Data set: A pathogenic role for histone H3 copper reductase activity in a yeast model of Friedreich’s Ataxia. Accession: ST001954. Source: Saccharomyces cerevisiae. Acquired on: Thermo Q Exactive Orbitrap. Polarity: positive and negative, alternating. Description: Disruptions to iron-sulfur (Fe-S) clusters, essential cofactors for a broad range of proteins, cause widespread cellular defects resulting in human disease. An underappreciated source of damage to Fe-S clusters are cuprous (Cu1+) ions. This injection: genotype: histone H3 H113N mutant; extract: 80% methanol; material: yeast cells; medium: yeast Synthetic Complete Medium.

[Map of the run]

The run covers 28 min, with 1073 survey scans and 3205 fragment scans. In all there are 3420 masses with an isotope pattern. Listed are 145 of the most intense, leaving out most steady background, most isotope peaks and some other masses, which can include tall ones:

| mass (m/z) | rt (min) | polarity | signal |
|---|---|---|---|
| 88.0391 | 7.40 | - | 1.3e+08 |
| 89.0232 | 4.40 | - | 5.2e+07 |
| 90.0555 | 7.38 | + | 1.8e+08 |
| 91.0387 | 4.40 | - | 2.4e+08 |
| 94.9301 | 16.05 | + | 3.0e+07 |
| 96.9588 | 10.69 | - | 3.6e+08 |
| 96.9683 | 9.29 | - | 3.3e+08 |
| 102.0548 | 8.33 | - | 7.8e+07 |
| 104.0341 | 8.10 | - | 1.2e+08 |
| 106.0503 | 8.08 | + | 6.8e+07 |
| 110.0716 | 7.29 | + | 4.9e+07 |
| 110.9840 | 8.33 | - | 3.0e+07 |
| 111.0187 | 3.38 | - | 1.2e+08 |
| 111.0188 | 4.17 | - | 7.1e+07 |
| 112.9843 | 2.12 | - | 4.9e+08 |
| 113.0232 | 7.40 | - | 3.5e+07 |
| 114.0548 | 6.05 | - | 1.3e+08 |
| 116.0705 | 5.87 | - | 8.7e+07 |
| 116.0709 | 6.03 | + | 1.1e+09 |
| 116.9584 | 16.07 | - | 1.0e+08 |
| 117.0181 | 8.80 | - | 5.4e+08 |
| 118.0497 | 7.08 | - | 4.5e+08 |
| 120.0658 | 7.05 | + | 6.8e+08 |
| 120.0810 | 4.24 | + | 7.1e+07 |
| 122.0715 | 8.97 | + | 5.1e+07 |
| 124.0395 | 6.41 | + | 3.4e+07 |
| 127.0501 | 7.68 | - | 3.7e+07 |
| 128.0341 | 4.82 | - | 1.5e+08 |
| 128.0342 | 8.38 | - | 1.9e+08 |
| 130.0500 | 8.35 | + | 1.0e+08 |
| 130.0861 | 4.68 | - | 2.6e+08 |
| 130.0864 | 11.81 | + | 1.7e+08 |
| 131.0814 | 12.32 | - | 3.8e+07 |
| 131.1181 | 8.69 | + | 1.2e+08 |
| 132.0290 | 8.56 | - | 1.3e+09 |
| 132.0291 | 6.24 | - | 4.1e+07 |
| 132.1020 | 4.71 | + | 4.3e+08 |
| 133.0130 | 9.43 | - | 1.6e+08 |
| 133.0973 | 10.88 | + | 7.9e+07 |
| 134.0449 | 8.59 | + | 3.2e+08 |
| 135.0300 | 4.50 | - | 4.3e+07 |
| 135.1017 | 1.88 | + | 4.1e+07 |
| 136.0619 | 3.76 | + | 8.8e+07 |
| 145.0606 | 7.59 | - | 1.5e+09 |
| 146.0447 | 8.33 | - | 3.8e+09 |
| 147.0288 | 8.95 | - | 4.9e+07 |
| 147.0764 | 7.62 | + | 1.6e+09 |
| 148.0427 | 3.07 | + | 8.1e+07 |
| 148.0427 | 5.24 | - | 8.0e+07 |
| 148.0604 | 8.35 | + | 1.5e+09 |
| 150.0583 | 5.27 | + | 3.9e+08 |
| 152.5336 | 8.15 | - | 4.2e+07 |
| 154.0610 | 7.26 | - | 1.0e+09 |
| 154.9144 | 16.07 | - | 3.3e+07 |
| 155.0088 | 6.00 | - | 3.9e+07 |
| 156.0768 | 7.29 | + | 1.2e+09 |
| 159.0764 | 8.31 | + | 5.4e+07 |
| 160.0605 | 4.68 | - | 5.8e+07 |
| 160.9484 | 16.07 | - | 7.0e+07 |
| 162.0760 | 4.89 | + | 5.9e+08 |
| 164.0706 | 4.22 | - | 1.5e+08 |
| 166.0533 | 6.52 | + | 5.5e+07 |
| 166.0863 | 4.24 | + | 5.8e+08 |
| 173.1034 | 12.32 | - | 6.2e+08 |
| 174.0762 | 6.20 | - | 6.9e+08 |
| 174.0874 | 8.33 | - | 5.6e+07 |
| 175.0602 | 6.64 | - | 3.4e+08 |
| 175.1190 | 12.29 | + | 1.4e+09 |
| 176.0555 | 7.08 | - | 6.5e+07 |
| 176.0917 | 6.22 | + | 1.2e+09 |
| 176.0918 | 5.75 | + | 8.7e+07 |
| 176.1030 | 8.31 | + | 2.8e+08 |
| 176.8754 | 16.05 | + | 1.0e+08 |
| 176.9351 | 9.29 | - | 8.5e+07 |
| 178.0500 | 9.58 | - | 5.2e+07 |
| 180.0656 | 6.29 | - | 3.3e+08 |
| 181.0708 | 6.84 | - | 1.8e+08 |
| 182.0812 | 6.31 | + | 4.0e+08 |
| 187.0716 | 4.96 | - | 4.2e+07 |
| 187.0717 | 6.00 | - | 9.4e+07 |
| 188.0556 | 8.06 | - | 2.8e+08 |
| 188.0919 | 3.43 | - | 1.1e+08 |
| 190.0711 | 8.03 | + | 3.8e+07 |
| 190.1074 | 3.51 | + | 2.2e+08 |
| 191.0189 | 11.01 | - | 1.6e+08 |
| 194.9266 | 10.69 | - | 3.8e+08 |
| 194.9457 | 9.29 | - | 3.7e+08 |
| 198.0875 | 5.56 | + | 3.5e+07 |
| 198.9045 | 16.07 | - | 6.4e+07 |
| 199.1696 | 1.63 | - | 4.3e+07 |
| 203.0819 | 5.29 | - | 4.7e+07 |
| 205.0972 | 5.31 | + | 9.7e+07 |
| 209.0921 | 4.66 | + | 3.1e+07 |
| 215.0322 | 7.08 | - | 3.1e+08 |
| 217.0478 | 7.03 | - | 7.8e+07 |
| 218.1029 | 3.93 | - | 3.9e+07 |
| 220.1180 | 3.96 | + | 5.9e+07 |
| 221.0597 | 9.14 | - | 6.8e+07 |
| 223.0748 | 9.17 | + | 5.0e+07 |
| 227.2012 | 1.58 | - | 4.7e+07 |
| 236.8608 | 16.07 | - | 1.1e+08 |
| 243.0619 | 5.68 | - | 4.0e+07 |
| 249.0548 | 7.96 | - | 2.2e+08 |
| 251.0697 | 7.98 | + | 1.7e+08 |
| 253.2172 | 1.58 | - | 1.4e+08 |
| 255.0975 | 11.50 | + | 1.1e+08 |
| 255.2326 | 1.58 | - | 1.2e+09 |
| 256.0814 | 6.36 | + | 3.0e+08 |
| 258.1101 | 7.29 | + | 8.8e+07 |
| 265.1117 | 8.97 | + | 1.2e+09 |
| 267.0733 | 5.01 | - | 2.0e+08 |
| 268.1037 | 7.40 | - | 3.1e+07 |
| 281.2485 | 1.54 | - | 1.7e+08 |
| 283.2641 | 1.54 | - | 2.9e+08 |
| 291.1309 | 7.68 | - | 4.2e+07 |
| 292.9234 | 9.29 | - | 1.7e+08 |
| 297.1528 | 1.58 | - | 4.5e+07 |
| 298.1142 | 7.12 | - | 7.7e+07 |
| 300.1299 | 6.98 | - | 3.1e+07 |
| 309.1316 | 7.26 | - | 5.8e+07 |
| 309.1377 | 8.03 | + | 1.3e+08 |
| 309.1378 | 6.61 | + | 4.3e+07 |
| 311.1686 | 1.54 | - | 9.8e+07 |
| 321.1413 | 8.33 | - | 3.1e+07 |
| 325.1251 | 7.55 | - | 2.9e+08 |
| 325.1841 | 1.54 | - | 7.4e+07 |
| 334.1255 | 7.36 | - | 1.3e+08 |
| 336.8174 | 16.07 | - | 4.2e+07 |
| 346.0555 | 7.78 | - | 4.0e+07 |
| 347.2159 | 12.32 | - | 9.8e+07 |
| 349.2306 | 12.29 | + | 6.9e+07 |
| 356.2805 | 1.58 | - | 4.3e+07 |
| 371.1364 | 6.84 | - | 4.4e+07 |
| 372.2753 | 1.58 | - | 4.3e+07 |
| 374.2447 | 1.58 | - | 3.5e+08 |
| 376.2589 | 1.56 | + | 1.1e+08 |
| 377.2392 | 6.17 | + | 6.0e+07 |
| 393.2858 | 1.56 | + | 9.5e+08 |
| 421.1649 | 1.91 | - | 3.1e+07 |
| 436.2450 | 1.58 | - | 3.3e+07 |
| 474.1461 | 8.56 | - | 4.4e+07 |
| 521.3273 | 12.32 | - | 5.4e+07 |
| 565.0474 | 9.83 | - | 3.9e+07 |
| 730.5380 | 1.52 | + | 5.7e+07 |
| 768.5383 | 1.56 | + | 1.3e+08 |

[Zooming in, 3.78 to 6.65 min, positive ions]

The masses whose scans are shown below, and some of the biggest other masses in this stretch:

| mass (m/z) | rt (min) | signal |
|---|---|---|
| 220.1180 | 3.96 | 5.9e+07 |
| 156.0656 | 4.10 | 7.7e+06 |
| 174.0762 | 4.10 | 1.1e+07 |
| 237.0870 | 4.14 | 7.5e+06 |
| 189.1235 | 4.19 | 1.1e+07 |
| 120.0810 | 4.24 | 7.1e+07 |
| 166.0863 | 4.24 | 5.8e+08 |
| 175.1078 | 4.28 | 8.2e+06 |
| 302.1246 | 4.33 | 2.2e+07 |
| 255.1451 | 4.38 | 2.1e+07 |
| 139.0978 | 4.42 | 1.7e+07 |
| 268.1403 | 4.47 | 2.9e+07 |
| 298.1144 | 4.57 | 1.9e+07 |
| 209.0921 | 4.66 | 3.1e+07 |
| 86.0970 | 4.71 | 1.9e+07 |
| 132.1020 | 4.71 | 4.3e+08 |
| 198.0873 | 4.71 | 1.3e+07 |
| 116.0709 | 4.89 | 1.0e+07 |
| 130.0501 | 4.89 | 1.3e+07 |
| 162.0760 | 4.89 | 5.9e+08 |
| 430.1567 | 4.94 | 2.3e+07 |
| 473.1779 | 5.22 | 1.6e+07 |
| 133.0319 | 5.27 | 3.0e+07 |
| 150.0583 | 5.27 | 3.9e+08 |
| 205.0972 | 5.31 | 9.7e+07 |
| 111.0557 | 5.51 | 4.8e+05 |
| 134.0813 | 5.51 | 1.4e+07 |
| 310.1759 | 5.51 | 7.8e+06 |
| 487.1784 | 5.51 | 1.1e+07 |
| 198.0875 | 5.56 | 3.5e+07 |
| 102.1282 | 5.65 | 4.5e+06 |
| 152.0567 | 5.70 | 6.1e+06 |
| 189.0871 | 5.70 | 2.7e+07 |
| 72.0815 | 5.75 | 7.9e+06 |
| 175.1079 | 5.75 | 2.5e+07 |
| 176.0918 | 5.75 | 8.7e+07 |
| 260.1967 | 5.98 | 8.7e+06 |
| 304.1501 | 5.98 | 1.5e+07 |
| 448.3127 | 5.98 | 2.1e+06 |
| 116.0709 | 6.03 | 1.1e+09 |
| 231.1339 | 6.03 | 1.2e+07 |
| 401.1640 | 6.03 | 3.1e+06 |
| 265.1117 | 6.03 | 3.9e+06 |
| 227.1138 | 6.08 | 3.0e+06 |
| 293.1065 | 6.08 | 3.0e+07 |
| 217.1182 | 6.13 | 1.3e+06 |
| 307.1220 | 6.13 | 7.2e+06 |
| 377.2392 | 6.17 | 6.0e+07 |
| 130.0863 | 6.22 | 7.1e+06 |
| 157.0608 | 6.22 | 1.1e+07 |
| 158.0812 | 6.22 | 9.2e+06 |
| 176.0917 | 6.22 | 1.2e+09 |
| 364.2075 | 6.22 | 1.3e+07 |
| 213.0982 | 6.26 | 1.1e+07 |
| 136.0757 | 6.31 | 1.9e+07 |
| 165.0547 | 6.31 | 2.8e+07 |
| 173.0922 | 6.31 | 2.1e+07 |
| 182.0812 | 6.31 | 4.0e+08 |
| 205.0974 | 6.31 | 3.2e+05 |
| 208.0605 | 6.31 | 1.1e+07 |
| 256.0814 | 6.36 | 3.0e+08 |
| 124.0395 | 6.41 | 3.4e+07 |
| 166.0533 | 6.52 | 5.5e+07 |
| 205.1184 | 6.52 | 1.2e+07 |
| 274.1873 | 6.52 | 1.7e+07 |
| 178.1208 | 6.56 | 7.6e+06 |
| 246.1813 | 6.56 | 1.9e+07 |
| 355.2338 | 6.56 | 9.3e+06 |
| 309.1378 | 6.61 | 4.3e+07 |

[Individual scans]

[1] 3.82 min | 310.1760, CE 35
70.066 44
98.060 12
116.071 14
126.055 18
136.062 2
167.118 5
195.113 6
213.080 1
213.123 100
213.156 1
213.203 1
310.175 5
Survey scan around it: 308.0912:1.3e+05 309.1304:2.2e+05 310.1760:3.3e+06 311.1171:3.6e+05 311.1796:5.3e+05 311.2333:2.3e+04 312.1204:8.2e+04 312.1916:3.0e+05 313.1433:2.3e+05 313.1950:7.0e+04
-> [M+H]+ of C15H23N3O4; a weak lead is Pro-Pro-Pro, O=C(O)C1CCCN1C(=O)C1CCCN1C(=O)C1CCCN1 or something close to it. Likely class: Polypeptides.
Assigned peaks: 310.175: precursor; 213.123: C10H17N2O3+ (loss of C5H7NO); 195.113: C10H15N2O2+ (loss of C5H9NO2); 167.118: C9H15N2O+ (loss of C6H9NO3); 126.055: C6H8NO2+ (loss of C9H16N2O2); 116.071: C5H10NO2+ (loss of C10H14N2O2); 98.060: C5H8NO+; 70.066: C4H8N+
Possible structures for C15H23N3O4 [M+H]+ (probability): Pro-Pro-Pro, O=C(O)C1CCCN1C(=O)C1CCCN1C(=O)C1CCCN1 0.46; not listed 0.54

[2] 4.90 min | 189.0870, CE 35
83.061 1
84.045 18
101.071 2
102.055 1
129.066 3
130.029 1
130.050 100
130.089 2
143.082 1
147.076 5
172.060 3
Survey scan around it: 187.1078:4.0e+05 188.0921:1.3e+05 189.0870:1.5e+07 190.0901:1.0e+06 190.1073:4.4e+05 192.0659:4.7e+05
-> Neutral formula C7H12N2O4 ([M+H]+); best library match Aceglutamide, SMILES CC(=O)NC(CCC(N)=O)C(=O)O.
Assigned peaks: 172.060: C7H10NO4+ (loss of NH3); 147.076: C5H11N2O3+ (loss of C2H2O); 143.082: C6H11N2O2+ (loss of CH2O2); 130.050: C5H8NO3+ (loss of C2H5NO); 129.066: C5H9N2O2+ (loss of C2H4O2); 102.055: C4H8NO2+ (loss of C3H5NO2); 101.071: C4H9N2O+ (loss of C3H4O3); 84.045: C4H6NO+ (loss of C3H7NO3); 83.061: C4H7N2+ (loss of C3H6O4)

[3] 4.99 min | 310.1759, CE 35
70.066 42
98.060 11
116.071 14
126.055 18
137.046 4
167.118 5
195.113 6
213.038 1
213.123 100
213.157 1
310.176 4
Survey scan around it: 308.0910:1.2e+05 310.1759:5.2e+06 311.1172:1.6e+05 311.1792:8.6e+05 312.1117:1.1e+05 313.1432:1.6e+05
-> Ion C15H24N3O4+, likely [M+H]+ of C15H23N3O4; structure open. Likely class: Polypeptides.
Assigned peaks: 310.176: precursor; 213.123: C10H17N2O3+ (loss of C5H7NO); 195.113: C10H15N2O2+ (loss of C5H9NO2); 167.118: C9H15N2O+ (loss of C6H9NO3); 126.055: C6H8NO2+ (loss of C9H16N2O2); 116.071: C5H10NO2+ (loss of C10H14N2O2); 98.060: C5H8NO+; 70.066: C4H8N+
Possible structures for C15H23N3O4 [M+H]+ (probability): Pro-Pro-Pro, O=C(O)C1CCCN1C(=O)C1CCCN1C(=O)C1CCCN1 0.59; not listed 0.41

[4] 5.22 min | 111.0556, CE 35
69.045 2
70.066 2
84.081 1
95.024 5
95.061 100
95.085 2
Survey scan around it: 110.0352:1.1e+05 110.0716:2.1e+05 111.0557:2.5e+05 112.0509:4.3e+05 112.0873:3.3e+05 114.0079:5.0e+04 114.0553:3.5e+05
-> Small ions: 95.061 C5H7N2+, 95.024 C4H3N2O+. Candidate ion formulas, none certain: C5H7N2O+, score 0.65. The first would be C5H6N2O as [M+H]+.

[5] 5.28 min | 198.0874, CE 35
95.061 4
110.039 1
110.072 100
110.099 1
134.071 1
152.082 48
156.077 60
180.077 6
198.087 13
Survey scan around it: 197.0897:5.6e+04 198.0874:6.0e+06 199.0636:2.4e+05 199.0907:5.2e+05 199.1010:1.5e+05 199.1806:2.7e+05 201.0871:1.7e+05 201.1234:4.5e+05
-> C8H11N3O3, seen as [M+H]+. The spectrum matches N-Acetylhistidine, CC(=O)NC(Cc1cnc[nH]1)C(=O)O (MSI level 2).
Assigned peaks: 198.087: precursor; 180.077: C8H10N3O2+ (loss of H2O); 156.077: C6H10N3O2+ (loss of C2H2O); 152.082: C7H10N3O+ (loss of CH2O2); 134.071: C7H8N3+ (loss of CH2O2 + H2O); 110.072: C5H8N3+ histidine immonium; 95.061: C5H7N2+ (loss of C3H5NO3)

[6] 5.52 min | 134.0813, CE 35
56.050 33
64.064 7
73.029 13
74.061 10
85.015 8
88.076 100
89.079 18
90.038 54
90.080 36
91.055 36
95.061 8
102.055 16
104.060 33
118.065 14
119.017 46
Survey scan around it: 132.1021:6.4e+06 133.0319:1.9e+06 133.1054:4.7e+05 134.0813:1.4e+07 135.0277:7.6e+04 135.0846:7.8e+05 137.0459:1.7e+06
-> Composition C5H12NO3+; not identified further. Some main peaks are unassigned, so the spectrum may be mixed.

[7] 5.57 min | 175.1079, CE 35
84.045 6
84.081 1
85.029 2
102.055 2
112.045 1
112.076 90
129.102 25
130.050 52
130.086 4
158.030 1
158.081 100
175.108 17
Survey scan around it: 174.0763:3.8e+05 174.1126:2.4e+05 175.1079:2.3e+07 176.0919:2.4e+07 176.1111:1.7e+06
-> Ion C7H15N2O3+, likely [M+H]+ of C7H14N2O3; structure open.
Assigned peaks: 175.108: precursor; 158.081: C7H12NO3+ (loss of NH3); 130.086: C6H12NO2+ (loss of CH3NO); 130.050: C5H8NO3+ (loss of C2H7N); 129.102: C6H13N2O+ (loss of CH2O2); 112.076: C6H10NO+ (loss of CH5NO2); 84.045: C4H6NO+ (loss of C3H9NO2)
Possible structures for C7H14N2O3 [M+H]+ (probability): N-Alpha-Acetyl-Ornithine, CC(=O)NC(CCCN)C(=O)O 0.20; Glutamine, N-ethyl-, CCNC(CCC(N)=O)C(=O)O 0.03; not listed 0.77

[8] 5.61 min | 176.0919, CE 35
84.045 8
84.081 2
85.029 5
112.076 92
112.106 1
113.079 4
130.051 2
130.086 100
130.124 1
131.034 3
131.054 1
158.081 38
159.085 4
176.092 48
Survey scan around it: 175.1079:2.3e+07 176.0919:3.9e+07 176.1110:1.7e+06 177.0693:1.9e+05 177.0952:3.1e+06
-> [M+H]+ of C7H13NO4; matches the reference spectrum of OC(=O)CCC(NCC)C(=O)O.
Assigned peaks: 176.092: precursor; 158.081: C7H12NO3+ (loss of H2O); 131.034: C5H7O4+ (loss of C2H7N); 130.086: C6H12NO2+ (loss of CH2O2); 112.076: C6H10NO+ (loss of CH2O2 + H2O); 85.029: C4H5O2+ (loss of C3H9NO2); 84.081: C5H10N+ (loss of C2H4O4); 84.045: C4H6NO+ (loss of C3H8O3)

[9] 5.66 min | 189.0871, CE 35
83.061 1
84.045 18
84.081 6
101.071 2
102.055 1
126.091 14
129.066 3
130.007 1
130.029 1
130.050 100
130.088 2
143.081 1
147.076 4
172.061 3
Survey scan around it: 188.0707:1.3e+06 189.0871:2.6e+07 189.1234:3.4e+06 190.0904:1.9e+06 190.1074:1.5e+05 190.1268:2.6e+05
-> [M+H]+ of Aceglutamide (C7H12N2O4); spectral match. CC(=O)NC(CCC(N)=O)C(=O)O.
Assigned peaks: 172.061: C7H10NO4+ (loss of NH3); 147.076: C5H11N2O3+ (loss of C2H2O); 143.081: C6H11N2O2+ (loss of CH2O2); 130.050: C5H8NO3+ (loss of C2H5NO); 129.066: C5H9N2O2+ (loss of C2H4O2); 102.055: C4H8NO2+ (loss of C3H5NO2); 101.071: C4H9N2O+ (loss of C3H4O3); 84.045: C4H6NO+ (loss of C3H7NO3); 83.061: C4H7N2+ (loss of C3H6O4)

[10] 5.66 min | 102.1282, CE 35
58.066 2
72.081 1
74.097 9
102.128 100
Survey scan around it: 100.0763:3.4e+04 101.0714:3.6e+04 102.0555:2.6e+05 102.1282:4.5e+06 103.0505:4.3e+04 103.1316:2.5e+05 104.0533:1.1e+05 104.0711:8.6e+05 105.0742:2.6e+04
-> [M+H]+ of C6H15N, probably Triethylamine, CCN(CC)CC. Likely class: Organonitrogen compounds.
Assigned peaks: 102.128: precursor; 74.097: C4H12N+ (loss of C2H4); 72.081: C4H10N+ (loss of C2H6); 58.066: C3H8N+ (loss of C3H8)
Possible structures for C6H15N [M+H]+ (probability): Triethylamine, CCN(CC)CC 0.77; not listed 0.23

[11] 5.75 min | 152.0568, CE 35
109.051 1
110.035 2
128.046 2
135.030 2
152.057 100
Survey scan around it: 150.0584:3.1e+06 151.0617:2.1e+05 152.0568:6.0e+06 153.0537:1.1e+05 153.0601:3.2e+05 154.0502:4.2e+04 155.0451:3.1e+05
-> Composition C5H6N5O+; not identified further. Likely class: Imidazopyrimidines.
Assigned peaks: 152.057: precursor; 135.030: C5H3N4O+ (loss of NH3); 110.035: C4H4N3O+ (loss of CH2N2); 109.051: C4H5N4+ (loss of HNCO)

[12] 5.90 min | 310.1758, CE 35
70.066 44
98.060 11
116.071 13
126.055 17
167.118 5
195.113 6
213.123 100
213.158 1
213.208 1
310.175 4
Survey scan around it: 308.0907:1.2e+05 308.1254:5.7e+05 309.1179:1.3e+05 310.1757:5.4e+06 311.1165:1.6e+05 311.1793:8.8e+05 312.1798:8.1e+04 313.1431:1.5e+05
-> [M+H]+ of C15H23N3O4; a weak lead is Pro-Pro-Pro, O=C(O)C1CCCN1C(=O)C1CCCN1C(=O)C1CCCN1 or something close to it. Likely class: Polypeptides.
Assigned peaks: 310.175: precursor; 213.123: C10H17N2O3+ (loss of C5H7NO); 195.113: C10H15N2O2+ (loss of C5H9NO2); 167.118: C9H15N2O+ (loss of C6H9NO3); 126.055: C6H8NO2+ (loss of C9H16N2O2); 116.071: C5H10NO2+ (loss of C10H14N2O2); 98.060: C5H8NO+; 70.066: C4H8N+
Possible structures for C15H23N3O4 [M+H]+ (probability): Pro-Pro-Pro, O=C(O)C1CCCN1C(=O)C1CCCN1C(=O)C1CCCN1 0.46; not listed 0.54

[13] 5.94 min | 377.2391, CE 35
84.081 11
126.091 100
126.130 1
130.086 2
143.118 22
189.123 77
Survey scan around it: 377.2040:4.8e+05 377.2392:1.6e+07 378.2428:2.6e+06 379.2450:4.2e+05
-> The ion at 189.123 would be the monomer if this is a proton-bound dimer. Candidate ion formulas, none certain: C16H33N4O6+, score 0.88. The first would be C16H32N4O6 as [M+H]+. If C16H33N4O6+: peaks explained: 189.123 C8H17N2O3+, 143.118 C7H15N2O+, 126.091 C7H12NO+, 84.081 C5H10N+.

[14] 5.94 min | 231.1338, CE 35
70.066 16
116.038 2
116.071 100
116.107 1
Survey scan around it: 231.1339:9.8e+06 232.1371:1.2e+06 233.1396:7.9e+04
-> Composition C10H19N2O4+; not identified further. Likely class: Carboxylic acids and derivatives.
Assigned peaks: 116.071: C5H10NO2+ (loss of C5H9NO2); 70.066: C4H8N+ (loss of C6H11NO4)

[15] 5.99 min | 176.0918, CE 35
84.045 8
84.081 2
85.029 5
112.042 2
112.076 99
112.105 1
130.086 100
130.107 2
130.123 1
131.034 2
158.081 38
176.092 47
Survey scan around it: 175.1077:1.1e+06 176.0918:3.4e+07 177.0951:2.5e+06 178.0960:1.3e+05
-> Level 2: C7H13NO4 | [M+H]+ | CCNC(CCC(=O)O)C(=O)O.
Assigned peaks: 176.092: precursor; 158.081: C7H12NO3+ (loss of H2O); 131.034: C5H7O4+ (loss of C2H7N); 130.086: C6H12NO2+ (loss of CH2O2); 112.076: C6H10NO+ (loss of CH2O2 + H2O); 85.029: C4H5O2+ (loss of C3H9NO2); 84.081: C5H10N+ (loss of C2H4O4); 84.045: C4H6NO+ (loss of C3H8O3)

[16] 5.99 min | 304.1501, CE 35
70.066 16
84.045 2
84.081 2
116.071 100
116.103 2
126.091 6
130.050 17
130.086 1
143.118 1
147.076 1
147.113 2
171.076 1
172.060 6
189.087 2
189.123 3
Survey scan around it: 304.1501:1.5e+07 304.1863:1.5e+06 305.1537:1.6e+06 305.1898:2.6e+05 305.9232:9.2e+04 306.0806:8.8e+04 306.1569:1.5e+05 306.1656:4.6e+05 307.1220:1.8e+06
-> Tentative composition C12H22N3O6+.
Assigned peaks: 172.060: C7H10NO4+ (loss of C5H12N2O2); 130.050: C5H8NO3+ (loss of C7H14N2O3); 126.091: C7H12NO+ (loss of C5H10N2O5); 116.071: C5H10NO2+ (loss of C7H12N2O4); 70.066: C4H8N+
Possible structures for C12H21N3O6 [M+H]+ (probability): Ser-Thr-Pro, CC(O)C(NC(=O)C(N)CO)C(=O)N1CCCC1C(=O)O 0.22; Thr-Ser-Pro, CC(O)C(N)C(=O)NC(CO)C(=O)N1CCCC1C(=O)O 0.09; not listed 0.69

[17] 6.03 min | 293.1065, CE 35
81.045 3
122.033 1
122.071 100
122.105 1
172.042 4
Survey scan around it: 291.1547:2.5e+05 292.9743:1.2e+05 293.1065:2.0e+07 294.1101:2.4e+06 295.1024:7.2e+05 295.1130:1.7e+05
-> Small ions: 122.071 C6H8N3+. Candidate ion formulas, none certain: C13H17N4O2S+, score 0.76. The first would be C13H16N4O2S as [M+H]+.

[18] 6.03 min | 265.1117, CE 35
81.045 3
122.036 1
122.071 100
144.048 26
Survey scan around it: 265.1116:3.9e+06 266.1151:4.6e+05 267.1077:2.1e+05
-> Composition C12H17N4OS+; not identified further. Likely class: Diazines.
Assigned peaks: 144.048: C6H10NOS+ (loss of C6H7N3); 122.071: C6H8N3+ (loss of C6H9NOS)

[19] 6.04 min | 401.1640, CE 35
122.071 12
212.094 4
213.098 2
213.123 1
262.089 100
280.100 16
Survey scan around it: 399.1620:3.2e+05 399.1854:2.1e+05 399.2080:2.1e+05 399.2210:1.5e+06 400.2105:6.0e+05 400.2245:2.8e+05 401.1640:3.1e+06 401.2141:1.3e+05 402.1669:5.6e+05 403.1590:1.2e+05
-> Candidate ion formulas, none certain: C20H25N4O3S+, score 0.81. If C20H25N4O3S+: peaks explained: 280.100 C14H18NO3S+, 262.089 C14H16NO2S+, 122.071 C6H8N3+.

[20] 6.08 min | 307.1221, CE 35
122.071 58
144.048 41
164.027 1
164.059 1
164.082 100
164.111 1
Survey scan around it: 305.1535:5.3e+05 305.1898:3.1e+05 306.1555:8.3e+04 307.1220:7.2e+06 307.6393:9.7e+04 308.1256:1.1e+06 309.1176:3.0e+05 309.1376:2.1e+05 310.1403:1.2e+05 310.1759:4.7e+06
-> Ion C14H19N4O2S+, likely [M]+ of C14H19N4O2S; structure open. Likely class: Diazines.
Assigned peaks: 164.082: C8H10N3O+ (loss of C6H9NOS); 144.048: C6H10NOS+ (loss of C8H9N3O); 122.071: C6H8N3+ (loss of C8H11NO2S)
Possible structures for C14H19N4O2S [M]+ (probability): CC(=O)Nc1nc(C)ncc1C[n+]1csc(CCO)c1C (in silico) 0.20; CC(=O)OCCc1sc[n+](Cc2cnc(C)nc2N)c1C 0.09; CC(=O)Nc1ccc(C[n+]2csc(CCO)c2C)c(N)n1 0.03; not listed 0.68

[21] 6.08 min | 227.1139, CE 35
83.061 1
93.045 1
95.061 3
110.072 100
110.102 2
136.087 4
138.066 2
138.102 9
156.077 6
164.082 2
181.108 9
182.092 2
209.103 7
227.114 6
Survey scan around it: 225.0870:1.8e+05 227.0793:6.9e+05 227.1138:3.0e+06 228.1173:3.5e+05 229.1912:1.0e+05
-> Ion C9H15N4O3+, likely [M+H]+ of C9H14N4O3; structure open. Likely class: Carboxylic acids and derivatives.
Assigned peaks: 227.114: precursor; 209.103: C9H13N4O2+ (loss of H2O); 181.108: C8H13N4O+ (loss of CH2O2); 156.077: C6H10N3O2+ (loss of C3H5NO); 138.102: C7H12N3+ (loss of C2H3NO3); 110.072: C5H8N3+ (loss of C4H7NO3)
Possible structures for C9H14N4O3 [M+H]+ (probability): Alanylhistidine, CC(N)C(=O)NC(Cc1cnc[nH]1)C(=O)O 0.26; CC(NC(=O)C(N)Cc1cnc[nH]1)C(=O)O 0.04; Carnosine, NCCC(=O)NC(Cc1cnc[nH]1)C(=O)O 0.03; not listed 0.67

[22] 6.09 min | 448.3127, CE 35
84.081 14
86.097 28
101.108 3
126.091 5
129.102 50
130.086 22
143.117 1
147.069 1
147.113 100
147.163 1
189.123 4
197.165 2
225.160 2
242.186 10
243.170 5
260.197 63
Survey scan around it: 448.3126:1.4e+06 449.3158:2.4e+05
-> Small ions: 147.113 C6H15N2O2+, 86.097 C5H12N+, 84.081 C5H10N+. Candidate ion formulas, none certain: C20H42N5O6+, score 0.46.

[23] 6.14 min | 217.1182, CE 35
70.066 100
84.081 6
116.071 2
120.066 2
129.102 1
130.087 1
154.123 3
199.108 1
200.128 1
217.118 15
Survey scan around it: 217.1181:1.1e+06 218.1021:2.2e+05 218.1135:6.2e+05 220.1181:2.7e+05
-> Ion C9H17N2O4+, likely [M+H]+ of C9H16N2O4; structure open. Likely class: Carboxylic acids and derivatives.
Assigned peaks: 217.118: precursor; 84.081: C5H10N+ (loss of C4H7NO4); 70.066: C4H8N+ (loss of C5H9NO4)
Possible structures for C9H16N2O4 [M+H]+ (probability): prolylthreonine, CC(O)C(NC(=O)C1CCCN1)C(=O)O 0.28; H-thr-pro-oh, CC(O)C(N)C(=O)N1CCCC1C(=O)O 0.04; not listed 0.68

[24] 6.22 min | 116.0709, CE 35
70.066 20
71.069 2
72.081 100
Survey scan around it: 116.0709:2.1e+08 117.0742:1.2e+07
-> Tentatively Proline, O=C(O)C1CCCN1 (C5H9NO2, [M+H]+).
Assigned peaks: 72.081: C4H10N+ (loss of CO2); 70.066: C4H8N+ (loss of CH2O2)
Possible structures for C5H9NO2 [M+H]+ (probability): Proline, O=C(O)C1CCCN1 0.61; 2-imino-3-methylbutanoic acid, CC(C)C(=N)C(=O)O 0.05; 2-iminopentanoic acid, CCCC(=N)C(=O)O 0.04; not listed 0.30

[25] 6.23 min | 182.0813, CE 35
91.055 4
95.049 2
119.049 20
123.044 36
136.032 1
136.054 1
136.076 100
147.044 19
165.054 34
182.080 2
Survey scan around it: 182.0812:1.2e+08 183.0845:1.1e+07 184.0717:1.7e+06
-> Level 2: Tyrosine | C9H11NO3 | [M+H]+ | NC(Cc1ccc(O)cc1)C(=O)O.
Assigned peaks: 182.080: precursor; 165.054: C9H9O3+ (loss of NH3); 147.044: C9H7O2+ (loss of H2O + NH3); 136.076: C8H10NO+ (loss of CH2O2); 123.044: C7H7O2+ (loss of C2H5NO); 119.049: C8H7O+ (loss of CH5NO2); 95.049: C6H7O+ (loss of C3H5NO2); 91.055: C7H7+ (loss of C2H5NO3)

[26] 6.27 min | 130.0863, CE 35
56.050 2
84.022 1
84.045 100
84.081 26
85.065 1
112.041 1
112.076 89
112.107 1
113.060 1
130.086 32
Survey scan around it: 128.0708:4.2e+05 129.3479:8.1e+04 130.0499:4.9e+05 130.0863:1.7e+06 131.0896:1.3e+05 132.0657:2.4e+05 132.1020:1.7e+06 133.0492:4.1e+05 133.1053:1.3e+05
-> Composition C6H12NO2+; not identified further.
Assigned peaks: 130.086: precursor; 112.076: C6H10NO+ (loss of H2O); 84.081: C5H10N+ (loss of CH2O2); 84.045: C4H6NO+ (loss of C2H6O)

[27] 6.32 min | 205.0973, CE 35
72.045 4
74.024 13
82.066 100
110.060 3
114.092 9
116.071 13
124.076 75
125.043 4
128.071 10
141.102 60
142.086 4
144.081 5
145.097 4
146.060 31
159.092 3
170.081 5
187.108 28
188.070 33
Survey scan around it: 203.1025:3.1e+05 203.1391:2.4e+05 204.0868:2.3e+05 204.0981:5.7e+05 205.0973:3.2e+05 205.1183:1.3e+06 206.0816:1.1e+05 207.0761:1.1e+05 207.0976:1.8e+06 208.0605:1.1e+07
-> [M+H]+ of C11H12N2O2, probably Tryptophan, NC(Cc1c[nH]c2ccccc12)C(=O)O. The spectrum may be mixed.
Assigned peaks: 188.070: C11H10NO2+ (loss of NH3); 146.060: C9H8NO+ (loss of C2H5NO); 144.081: C10H10N+ (loss of CH3NO2); 128.071: C6H10NO2+ (loss of C5H3N); 124.076: C7H10NO+ (loss of C4H3NO); 116.071: C5H10NO2+ (loss of C6H3N); 82.066: C5H8N+ (loss of C6H5NO2); 74.024: C2H4NO2+ (loss of C9H9N)
Possible structures for C11H12N2O2 [M+H]+ (probability): Tryptophan, NC(Cc1c[nH]c2ccccc12)C(=O)O 0.81; not listed 0.19

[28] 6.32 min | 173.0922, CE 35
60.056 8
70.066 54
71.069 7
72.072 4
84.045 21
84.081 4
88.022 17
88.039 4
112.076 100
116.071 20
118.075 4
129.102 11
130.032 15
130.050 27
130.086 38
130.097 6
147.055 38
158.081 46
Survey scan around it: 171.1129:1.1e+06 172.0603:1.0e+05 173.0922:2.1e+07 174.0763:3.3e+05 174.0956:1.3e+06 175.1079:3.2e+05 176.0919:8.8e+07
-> Ion C7H13N2O3+, likely [M+H]+ of C7H12N2O3; structure open.
Assigned peaks: 130.086: C6H12NO2+ (loss of HNCO); 130.050: C5H8NO3+ (loss of C2H5N); 129.102: C6H13N2O+ (loss of CO2); 116.071: C5H10NO2+ (loss of C2H3NO); 112.076: C6H10NO+ (loss of CH3NO2); 88.039: C3H6NO2+ (loss of C4H7NO); 84.045: C4H6NO+ (loss of C3H7NO2); 70.066: C4H8N+ (loss of C3H5NO3)
Possible structures for C7H12N2O3 [M+H]+ (probability): Glycyl-L-proline, NCC(=O)N1CCCC1C(=O)O 0.07; 1-acetyl-N-hydroxypyrrolidine-2-carboxamide, CC(=O)N1CCCC1C(=O)NO 0.06; not listed 0.87

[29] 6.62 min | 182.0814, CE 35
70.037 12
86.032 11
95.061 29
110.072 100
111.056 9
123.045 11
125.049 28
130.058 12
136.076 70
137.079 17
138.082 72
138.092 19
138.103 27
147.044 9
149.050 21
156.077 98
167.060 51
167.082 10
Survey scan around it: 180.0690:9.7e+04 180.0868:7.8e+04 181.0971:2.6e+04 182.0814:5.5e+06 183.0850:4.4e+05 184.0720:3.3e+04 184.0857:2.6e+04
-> Tentative composition C9H12NO3+.

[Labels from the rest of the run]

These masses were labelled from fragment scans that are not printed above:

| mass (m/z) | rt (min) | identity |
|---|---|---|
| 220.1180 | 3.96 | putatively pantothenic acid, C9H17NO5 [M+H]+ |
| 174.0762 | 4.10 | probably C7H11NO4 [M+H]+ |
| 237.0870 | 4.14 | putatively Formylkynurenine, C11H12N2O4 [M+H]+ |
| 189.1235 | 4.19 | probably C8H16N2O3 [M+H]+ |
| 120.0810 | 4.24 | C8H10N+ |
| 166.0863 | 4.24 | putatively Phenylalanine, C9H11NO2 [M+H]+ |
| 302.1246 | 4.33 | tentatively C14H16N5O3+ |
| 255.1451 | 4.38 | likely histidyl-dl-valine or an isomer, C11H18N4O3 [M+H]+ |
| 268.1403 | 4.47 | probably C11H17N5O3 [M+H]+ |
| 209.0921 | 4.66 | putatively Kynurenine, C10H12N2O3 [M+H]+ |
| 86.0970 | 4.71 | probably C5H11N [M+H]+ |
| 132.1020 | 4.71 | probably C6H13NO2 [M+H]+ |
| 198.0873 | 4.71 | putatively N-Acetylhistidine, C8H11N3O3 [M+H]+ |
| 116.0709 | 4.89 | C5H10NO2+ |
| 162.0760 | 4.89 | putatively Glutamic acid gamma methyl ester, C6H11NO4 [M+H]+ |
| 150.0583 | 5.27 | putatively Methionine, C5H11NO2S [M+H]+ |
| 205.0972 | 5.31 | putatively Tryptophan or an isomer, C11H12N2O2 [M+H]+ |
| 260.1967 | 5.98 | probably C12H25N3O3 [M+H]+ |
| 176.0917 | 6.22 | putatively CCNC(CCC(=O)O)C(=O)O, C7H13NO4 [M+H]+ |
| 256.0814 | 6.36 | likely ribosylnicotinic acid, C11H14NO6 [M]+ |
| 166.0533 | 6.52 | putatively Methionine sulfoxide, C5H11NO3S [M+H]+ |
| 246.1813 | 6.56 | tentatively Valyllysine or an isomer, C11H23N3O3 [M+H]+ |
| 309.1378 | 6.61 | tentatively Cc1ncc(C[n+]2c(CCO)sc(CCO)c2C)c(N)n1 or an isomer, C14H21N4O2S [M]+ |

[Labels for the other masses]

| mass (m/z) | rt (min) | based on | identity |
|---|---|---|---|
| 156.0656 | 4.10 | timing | probably [M+H-H2O]+ of the molecule that gives 174.0762 (C7H11NO4) |
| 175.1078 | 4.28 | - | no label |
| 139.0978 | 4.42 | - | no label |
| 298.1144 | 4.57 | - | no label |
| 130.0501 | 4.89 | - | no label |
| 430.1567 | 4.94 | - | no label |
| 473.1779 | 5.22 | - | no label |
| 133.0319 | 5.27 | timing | probably [M+H-NH3]+ of the molecule that gives 150.0583 (putatively Methionine) |
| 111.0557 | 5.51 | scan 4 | no label |
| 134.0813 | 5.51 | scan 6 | probably C5H12NO3+ (the spectrum may be mixed) |
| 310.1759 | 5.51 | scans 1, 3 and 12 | tentatively Pro-Pro-Pro or an isomer, C15H23N3O4 [M+H]+ |
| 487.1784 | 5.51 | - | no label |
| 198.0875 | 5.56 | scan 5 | putatively N-Acetylhistidine, C8H11N3O3 [M+H]+ |
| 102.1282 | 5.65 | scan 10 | likely Triethylamine, C6H15N [M+H]+, usually a lab contaminant |
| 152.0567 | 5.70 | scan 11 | C5H6N5O+ |
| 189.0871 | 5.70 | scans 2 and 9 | putatively Aceglutamide, C7H12N2O4 [M+H]+ |
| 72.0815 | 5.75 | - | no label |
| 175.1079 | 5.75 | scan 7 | probably C7H14N2O3 [M+H]+ |
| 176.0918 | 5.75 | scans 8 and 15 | putatively CCNC(CCC(=O)O)C(=O)O, C7H13NO4 [M+H]+ |
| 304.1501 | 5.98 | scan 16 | tentatively C12H22N3O6+ |
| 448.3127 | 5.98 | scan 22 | no label |
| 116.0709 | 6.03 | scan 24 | tentatively Proline, C5H9NO2 [M+H]+ |
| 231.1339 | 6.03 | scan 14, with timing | probably [2M+H]+ of the molecule that gives 116.0709 (tentatively Proline) |
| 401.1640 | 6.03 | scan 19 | no label |
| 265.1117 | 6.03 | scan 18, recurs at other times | C12H17N4OS+ (perhaps background, or a peak's tail) |
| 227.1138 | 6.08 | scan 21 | probably C9H14N4O3 [M+H]+ |
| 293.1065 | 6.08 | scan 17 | no label |
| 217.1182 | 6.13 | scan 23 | probably C9H16N2O4 [M+H]+ |
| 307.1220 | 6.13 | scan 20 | probably C14H19N4O2S [M]+ |
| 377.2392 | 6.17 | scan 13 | no label |
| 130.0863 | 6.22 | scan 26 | C6H12NO2+ |
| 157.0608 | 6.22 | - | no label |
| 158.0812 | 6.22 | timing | probably [M+H-H2O]+ of the molecule that gives 176.0917 (putatively CCNC(CCC(=O)O)C(=O)O) |
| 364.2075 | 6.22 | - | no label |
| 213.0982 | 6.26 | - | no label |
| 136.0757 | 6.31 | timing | probably an in-source fragment of the molecule that gives 182.0812 (putatively Tyrosine) |
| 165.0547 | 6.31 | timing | probably [M+H-NH3]+ of the molecule that gives 182.0812 (putatively Tyrosine) |
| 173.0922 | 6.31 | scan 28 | probably C7H12N2O3 [M+H]+ |
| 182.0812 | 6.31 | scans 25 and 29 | putatively Tyrosine, C9H11NO3 [M+H]+ |
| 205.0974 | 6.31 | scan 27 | likely Tryptophan, C11H12N2O2 [M+H]+ (the spectrum may be mixed) |
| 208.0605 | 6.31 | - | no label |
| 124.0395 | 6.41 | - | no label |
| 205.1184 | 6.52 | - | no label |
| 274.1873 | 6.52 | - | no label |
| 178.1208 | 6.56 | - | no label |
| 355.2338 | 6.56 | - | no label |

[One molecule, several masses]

- At 4.10 min, 2 masses probably come from one molecule, C7H11NO4: 174.0762 [M+H]+ and 156.0656 [M+H-H2O]+.
- At 5.27 min, 2 masses probably come from one molecule, putatively Methionine (C5H11NO2S): 150.0583 [M+H]+ and 133.0319 [M+H-NH3]+.
- At 6.03 min, 2 masses probably come from one molecule, tentatively Proline (C5H9NO2): 116.0709 [M+H]+ and 231.1339 [2M+H]+.
- At 6.22 min, 2 masses probably come from one molecule, putatively CCNC(CCC(=O)O)C(=O)O (C7H13NO4): 176.0917 [M+H]+ and 158.0812 [M+H-H2O]+.
- At 6.31 min, 3 masses probably come from one molecule, putatively Tyrosine (C9H11NO3): 182.0812 [M+H]+, 165.0547 [M+H-NH3]+ and 136.0757 fragment.